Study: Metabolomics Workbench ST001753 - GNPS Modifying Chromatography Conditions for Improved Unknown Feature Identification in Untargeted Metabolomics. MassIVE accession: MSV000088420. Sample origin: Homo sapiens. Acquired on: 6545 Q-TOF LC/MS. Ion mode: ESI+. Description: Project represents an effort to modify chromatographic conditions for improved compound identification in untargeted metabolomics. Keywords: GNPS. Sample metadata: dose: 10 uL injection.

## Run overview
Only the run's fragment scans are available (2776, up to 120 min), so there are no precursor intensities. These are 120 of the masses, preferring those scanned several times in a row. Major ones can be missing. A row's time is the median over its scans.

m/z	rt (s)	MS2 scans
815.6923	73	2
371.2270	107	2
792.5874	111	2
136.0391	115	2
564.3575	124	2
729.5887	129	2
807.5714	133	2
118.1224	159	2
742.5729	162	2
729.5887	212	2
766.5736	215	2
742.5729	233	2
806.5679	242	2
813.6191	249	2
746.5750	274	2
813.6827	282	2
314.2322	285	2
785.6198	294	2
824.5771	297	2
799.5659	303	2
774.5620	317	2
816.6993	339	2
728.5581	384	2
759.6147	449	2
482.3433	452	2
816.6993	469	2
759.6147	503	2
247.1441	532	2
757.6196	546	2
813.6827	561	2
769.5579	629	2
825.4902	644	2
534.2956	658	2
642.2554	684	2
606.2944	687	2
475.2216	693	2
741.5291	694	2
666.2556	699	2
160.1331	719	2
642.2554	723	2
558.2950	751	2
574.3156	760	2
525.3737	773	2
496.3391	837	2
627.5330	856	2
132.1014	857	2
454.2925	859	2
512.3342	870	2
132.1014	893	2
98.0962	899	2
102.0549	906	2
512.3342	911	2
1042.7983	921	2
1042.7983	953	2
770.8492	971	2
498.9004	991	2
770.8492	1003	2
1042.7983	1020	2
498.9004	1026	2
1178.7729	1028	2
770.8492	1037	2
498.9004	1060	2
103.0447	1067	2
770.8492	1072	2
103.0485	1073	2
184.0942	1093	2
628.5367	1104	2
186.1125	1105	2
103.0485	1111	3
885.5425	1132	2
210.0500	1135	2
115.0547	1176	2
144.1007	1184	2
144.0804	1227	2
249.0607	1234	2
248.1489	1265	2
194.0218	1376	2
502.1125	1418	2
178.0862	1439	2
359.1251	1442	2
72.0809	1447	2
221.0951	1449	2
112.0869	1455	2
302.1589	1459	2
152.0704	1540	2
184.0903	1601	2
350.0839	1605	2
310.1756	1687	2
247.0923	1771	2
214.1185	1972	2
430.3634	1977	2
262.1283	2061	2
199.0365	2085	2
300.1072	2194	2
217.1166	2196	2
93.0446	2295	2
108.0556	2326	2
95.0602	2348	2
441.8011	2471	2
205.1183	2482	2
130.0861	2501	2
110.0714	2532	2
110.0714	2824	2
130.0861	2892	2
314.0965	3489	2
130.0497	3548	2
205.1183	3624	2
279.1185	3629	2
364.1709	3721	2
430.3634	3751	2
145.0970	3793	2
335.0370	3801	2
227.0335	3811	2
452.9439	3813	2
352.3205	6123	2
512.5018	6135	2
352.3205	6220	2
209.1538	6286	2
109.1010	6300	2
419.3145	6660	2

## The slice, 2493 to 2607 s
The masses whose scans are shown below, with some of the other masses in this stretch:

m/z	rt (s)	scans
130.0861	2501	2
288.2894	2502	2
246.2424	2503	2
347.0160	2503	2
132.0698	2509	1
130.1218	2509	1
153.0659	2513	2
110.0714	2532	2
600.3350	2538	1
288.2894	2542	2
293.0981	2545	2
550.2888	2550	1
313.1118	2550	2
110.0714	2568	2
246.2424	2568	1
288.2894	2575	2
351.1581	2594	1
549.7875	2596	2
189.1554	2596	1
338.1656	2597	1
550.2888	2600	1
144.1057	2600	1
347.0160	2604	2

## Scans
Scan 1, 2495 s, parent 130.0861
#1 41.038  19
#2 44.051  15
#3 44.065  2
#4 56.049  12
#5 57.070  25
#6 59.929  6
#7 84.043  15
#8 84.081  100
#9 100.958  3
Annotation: Ion C6H12NO2+, likely [M+H]+ of C6H11NO2; structure open.
Candidates for C6H11NO2 [M+H]+, with the chance of each: Pipecolic acid, O=C(O)C1CCCCN1 (0.38); other (0.62)
Annotated peaks: m/z 41.038 C3H5+ (C3H7NO2 lost); m/z 56.049 C3H6N+ (C3H6O2 lost); m/z 57.070 C4H9+ (C2H3NO2 lost); m/z 84.081 C5H10N+ (CH2O2 lost)

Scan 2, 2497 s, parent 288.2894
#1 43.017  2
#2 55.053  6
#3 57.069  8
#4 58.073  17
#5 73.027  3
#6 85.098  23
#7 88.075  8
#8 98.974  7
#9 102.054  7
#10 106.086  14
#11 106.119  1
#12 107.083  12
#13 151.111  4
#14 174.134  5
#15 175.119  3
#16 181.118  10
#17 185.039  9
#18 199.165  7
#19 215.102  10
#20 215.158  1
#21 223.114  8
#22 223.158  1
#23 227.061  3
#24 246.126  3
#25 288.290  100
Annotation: Ion formula probably C17H38NO2+.

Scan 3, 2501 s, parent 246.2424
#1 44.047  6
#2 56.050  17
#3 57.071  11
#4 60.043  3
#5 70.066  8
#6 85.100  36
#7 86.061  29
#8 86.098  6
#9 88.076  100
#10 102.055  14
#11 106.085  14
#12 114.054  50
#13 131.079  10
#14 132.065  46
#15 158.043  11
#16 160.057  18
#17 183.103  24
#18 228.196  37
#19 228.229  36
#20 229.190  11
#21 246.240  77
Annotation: By mass alone: 88.076 C4H10NO+, 85.100 C6H13+.

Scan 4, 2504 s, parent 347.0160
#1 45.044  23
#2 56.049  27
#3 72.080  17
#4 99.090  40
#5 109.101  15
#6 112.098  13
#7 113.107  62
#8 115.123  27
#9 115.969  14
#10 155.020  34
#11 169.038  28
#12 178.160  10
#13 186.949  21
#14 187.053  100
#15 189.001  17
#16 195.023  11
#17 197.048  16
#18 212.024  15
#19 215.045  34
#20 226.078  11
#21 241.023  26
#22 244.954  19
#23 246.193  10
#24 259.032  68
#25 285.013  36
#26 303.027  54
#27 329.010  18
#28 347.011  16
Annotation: Losses from the precursor: CO2 to 303.027. By mass alone: 115.123 C6H15N2+, 113.107 C6H13N2+, 109.101 C8H13+, 56.049 C3H6N+.

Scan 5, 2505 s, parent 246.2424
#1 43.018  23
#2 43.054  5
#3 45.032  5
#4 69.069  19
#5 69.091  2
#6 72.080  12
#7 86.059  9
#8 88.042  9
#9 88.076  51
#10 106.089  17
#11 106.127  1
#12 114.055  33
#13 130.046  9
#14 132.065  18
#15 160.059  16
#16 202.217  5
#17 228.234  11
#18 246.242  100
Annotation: The ion is C14H32NO2+.

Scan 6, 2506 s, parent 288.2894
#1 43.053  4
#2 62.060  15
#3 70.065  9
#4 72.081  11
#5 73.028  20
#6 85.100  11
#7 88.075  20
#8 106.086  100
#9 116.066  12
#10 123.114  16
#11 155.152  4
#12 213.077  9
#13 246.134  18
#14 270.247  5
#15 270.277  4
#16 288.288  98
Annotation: Ion C17H38NO2+, likely [M+H]+ of C17H37NO2; structure open.
Candidates for C17H34O2 [M+NH4]+, with the chance of each: FA 17:0, CCCCCCCCCCCCCCCCC(=O)O (0.07); Methyl hexadecanoate, CCCCCCCCCCCCCCCC(=O)OC (0.06); other (0.87)
Annotated peaks: m/z 43.053 C3H7+; m/z 62.060 C2H8NO+; m/z 70.065 C4H8N+; m/z 72.081 C4H10N+; m/z 73.028 C3H5O2+; m/z 85.100 C6H13+; m/z 88.075 C4H10NO+; m/z 106.086 C4H12NO2+; m/z 288.288 C17H38NO2+ precursor

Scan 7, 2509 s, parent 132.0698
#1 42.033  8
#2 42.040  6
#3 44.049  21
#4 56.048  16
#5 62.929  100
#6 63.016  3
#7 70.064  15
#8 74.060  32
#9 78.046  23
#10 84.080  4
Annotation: No confident match or formula.

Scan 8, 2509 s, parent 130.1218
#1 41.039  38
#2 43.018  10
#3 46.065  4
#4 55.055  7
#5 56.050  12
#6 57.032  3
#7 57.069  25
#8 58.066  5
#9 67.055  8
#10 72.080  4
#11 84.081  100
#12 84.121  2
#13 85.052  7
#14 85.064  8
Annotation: Ion C7H16NO+, likely [M+H]+ of C7H15NO; structure open.
Annotated peaks: m/z 41.039 C3H5+ (C4H11NO lost); m/z 43.018 C2H3O+ (C5H13N lost); m/z 55.055 C4H7+ (C3H9NO lost); m/z 56.050 C3H6N+ (C4H10O lost); m/z 57.069 C4H9+ (C3H7NO lost); m/z 58.066 C3H8N+ (C4H8O lost); m/z 84.081 C5H10N+ (C2H6O lost); m/z 85.064 C5H9O+ (C2H7N lost)

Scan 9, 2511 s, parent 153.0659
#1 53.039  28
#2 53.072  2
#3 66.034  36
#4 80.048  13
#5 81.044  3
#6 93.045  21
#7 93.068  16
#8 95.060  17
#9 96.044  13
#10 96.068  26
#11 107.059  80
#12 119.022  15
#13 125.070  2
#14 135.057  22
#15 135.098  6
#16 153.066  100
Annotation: Ion C7H9N2O2+, likely [M+H]+ of C7H8N2O2; structure open.

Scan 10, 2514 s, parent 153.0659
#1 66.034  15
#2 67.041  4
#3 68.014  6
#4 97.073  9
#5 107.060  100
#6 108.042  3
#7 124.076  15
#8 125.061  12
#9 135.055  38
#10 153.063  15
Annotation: Ion C7H9N2O2+, likely [M+H]+ of C7H8N2O2; structure open.
Candidates for C7H8N2O2 [M+H]+, with the chance of each: 3-(1-methylimidazol-4-yl)prop-2-enoic acid, Cn1cnc(C=CC(=O)O)c1 (0.12); 3-(2-methyl-1H-imidazol-5-yl)prop-2-enoic acid, Cc1ncc(C=CC(=O)O)[nH]1 (0.05); other (0.83)
Annotated peaks: m/z 66.034 C4H4N+ (C3H5NO2 lost); m/z 107.060 C6H7N2+ (CH2O2 lost); m/z 135.055 C7H7N2O+ (H2O lost)

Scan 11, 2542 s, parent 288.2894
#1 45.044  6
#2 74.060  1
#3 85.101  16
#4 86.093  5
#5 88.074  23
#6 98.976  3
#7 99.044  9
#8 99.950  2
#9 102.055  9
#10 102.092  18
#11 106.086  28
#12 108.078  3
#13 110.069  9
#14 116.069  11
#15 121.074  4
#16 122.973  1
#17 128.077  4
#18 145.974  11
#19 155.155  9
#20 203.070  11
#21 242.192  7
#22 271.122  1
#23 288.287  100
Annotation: By mass alone: 106.086 C4H12NO2+, 102.092 C5H12NO+, 85.101 C6H13+.

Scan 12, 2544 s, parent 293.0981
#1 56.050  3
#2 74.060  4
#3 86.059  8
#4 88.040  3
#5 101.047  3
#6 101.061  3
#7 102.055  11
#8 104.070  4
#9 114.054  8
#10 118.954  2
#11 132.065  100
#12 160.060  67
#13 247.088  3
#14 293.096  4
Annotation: [M+H]+, C10H16N2O8, C(=O)(O)CN(CCN(CC(=O)O)CC(=O)O)CC(=O)O, EDTA [level 2].
Annotated peaks: m/z 56.050 C3H6N+; m/z 74.060 C3H8NO+; m/z 86.059 C4H8NO+; m/z 88.040 C3H6NO2+; m/z 102.055 C4H8NO2+; m/z 104.070 C4H10NO2+; m/z 114.054 C5H8NO2+; m/z 132.065 C5H10NO3+; m/z 160.060 C6H10NO4+ from *CCN(CC(=O)O)CC(=O)O; m/z 293.096 C10H17N2O8+ precursor

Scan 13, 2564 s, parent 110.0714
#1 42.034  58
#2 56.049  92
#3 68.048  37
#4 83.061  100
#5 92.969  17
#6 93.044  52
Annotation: Ion C5H8N3+, likely [M+H]+ of C5H7N3; structure open.
Candidates for C5H7N3 [M+H]+, with the chance of each: 2-(1H-imidazol-5-yl)ethenamine, NC=Cc1cnc[nH]1 (0.07); 3,4-diaminopyridine, N=c1cc[nH]cc1N (0.06); 5-ethenyl-1H-imidazol-4-amine, C=Cc1[nH]cnc1N (0.03); other (0.84)
Annotated peaks: m/z 42.034 C2H4N+ (C3H4N2 lost); m/z 56.049 C3H6N+ (C2H2N2 lost); m/z 83.061 C4H7N2+ (HCN lost); m/z 93.044 C5H5N2+ (NH3 lost)

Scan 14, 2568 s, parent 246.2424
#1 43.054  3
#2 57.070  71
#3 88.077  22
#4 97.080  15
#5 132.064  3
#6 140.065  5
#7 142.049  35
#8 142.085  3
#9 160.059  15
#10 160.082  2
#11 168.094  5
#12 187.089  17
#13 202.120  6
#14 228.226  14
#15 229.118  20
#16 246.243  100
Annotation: Ion formula probably C14H32NO2+.

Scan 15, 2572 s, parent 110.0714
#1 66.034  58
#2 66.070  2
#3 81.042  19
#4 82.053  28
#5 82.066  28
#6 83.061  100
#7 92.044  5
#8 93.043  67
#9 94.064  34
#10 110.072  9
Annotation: Ion C5H8N3+, likely [M+H]+ of C5H7N3; structure open. This scan alone may not settle the call.
Candidates for C5H7N3 [M+H]+, with the chance of each: 2-(1H-imidazol-5-yl)ethenamine, NC=Cc1cnc[nH]1 (0.06); 3,4-diaminopyridine, N=c1cc[nH]cc1N (0.05); 5-ethenyl-1H-imidazol-4-amine, C=Cc1[nH]cnc1N (0.03); other (0.86)
Annotated peaks: m/z 66.034 C4H4N+ (CH4N2 lost); m/z 83.061 C4H7N2+ (HCN lost); m/z 110.072 C5H8N3+ precursor

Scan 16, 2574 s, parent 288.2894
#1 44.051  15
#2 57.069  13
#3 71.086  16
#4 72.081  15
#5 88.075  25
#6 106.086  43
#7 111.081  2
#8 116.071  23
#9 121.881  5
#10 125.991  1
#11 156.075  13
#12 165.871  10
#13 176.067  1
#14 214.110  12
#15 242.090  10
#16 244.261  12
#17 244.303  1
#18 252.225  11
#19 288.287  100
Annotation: By mass alone: 106.086 C4H12NO2+, 72.081 C4H10N+, 71.086 C5H11+.

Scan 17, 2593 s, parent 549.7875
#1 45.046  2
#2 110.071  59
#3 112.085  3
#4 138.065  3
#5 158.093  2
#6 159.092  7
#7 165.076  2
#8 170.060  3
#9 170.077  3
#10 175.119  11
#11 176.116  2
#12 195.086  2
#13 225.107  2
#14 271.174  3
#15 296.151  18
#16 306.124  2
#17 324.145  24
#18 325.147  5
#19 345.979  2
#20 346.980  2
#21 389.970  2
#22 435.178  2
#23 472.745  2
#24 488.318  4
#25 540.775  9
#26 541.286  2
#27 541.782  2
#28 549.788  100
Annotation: By mass alone: 159.092 C10H11N2+, 110.071 C5H8N3+.

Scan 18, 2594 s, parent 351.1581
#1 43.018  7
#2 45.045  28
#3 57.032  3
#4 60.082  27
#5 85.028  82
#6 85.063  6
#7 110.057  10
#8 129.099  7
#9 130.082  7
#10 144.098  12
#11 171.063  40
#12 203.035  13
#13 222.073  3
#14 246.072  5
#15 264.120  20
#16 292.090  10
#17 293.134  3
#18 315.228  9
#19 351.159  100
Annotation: By mass alone: 85.028 C4H5O2+, 43.018 C2H3O+.

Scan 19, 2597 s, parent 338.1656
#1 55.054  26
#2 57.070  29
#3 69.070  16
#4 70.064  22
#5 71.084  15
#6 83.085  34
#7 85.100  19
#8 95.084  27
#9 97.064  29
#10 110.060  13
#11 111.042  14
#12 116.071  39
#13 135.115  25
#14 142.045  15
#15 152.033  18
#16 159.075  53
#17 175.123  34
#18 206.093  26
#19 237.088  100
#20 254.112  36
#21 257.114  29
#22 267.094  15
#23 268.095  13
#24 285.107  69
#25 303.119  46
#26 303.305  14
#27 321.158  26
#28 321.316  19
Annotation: By mass alone: 116.071 C5H10NO2+, 110.060 C6H8NO+, 83.085 C6H11+, 69.070 C5H9+, 57.070 C4H9+, 55.054 C4H7+.

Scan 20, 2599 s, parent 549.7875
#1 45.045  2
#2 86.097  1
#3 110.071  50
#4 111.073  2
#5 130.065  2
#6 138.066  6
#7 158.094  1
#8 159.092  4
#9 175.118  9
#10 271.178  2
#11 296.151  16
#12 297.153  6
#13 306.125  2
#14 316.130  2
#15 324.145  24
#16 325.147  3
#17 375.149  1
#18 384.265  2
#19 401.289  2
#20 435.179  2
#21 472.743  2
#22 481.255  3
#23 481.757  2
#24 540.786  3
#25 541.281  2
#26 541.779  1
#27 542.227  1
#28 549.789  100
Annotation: By mass alone: 159.092 C10H11N2+, 138.066 C6H8N3O+, 110.071 C5H8N3+.

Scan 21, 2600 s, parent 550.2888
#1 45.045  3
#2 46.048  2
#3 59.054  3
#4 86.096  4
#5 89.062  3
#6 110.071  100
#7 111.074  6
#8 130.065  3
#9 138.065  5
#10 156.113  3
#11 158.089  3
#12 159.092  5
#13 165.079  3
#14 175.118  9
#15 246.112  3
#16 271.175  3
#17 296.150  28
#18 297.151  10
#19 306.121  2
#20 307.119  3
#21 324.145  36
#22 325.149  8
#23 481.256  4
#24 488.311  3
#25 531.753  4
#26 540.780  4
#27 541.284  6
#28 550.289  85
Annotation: By mass alone: 159.092 C10H11N2+, 110.071 C5H8N3+.

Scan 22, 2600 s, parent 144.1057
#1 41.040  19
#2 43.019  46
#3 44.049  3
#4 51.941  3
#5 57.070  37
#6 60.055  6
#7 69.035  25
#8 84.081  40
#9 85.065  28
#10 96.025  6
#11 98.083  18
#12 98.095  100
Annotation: No annotation.

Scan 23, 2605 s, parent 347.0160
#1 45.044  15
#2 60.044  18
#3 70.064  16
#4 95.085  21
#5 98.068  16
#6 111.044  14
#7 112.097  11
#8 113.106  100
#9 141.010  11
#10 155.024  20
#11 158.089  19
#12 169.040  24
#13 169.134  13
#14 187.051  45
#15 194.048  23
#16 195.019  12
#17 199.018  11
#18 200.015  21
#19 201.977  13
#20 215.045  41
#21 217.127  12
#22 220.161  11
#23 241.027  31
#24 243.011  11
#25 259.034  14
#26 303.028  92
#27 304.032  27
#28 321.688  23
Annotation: By mass alone: 111.044 C6H7O2+, 60.044 C2H6NO+.

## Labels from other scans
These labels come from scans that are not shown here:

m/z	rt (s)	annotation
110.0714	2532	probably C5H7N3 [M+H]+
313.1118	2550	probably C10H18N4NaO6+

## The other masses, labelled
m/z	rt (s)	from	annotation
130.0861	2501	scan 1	probably C6H11NO2 [M+H]+
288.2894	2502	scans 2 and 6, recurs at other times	probably C17H37NO2 [M+H]+ (perhaps background, or a peak's tail)
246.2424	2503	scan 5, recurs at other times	probably C14H32NO2+ (perhaps background, or a peak's tail)
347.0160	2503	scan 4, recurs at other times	unassigned (perhaps background, or a peak's tail)
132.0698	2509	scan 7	unassigned
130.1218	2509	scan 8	probably C7H15NO [M+H]+
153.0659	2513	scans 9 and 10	probably C7H8N2O2 [M+H]+
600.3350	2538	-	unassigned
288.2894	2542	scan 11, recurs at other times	unassigned (perhaps background, or a peak's tail)
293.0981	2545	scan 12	putatively EDTA, C10H16N2O8 [M+H]+, usually a lab contaminant
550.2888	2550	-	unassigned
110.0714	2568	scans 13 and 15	probably C5H7N3 [M+H]+
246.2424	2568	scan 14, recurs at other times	tentatively C14H32NO2+ (perhaps background, or a peak's tail)
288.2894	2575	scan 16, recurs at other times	unassigned (perhaps background, or a peak's tail)
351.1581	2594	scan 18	unassigned
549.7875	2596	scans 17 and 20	unassigned
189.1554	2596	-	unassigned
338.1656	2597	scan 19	unassigned
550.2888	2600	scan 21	unassigned
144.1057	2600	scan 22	unassigned
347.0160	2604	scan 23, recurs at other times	unassigned (perhaps background, or a peak's tail)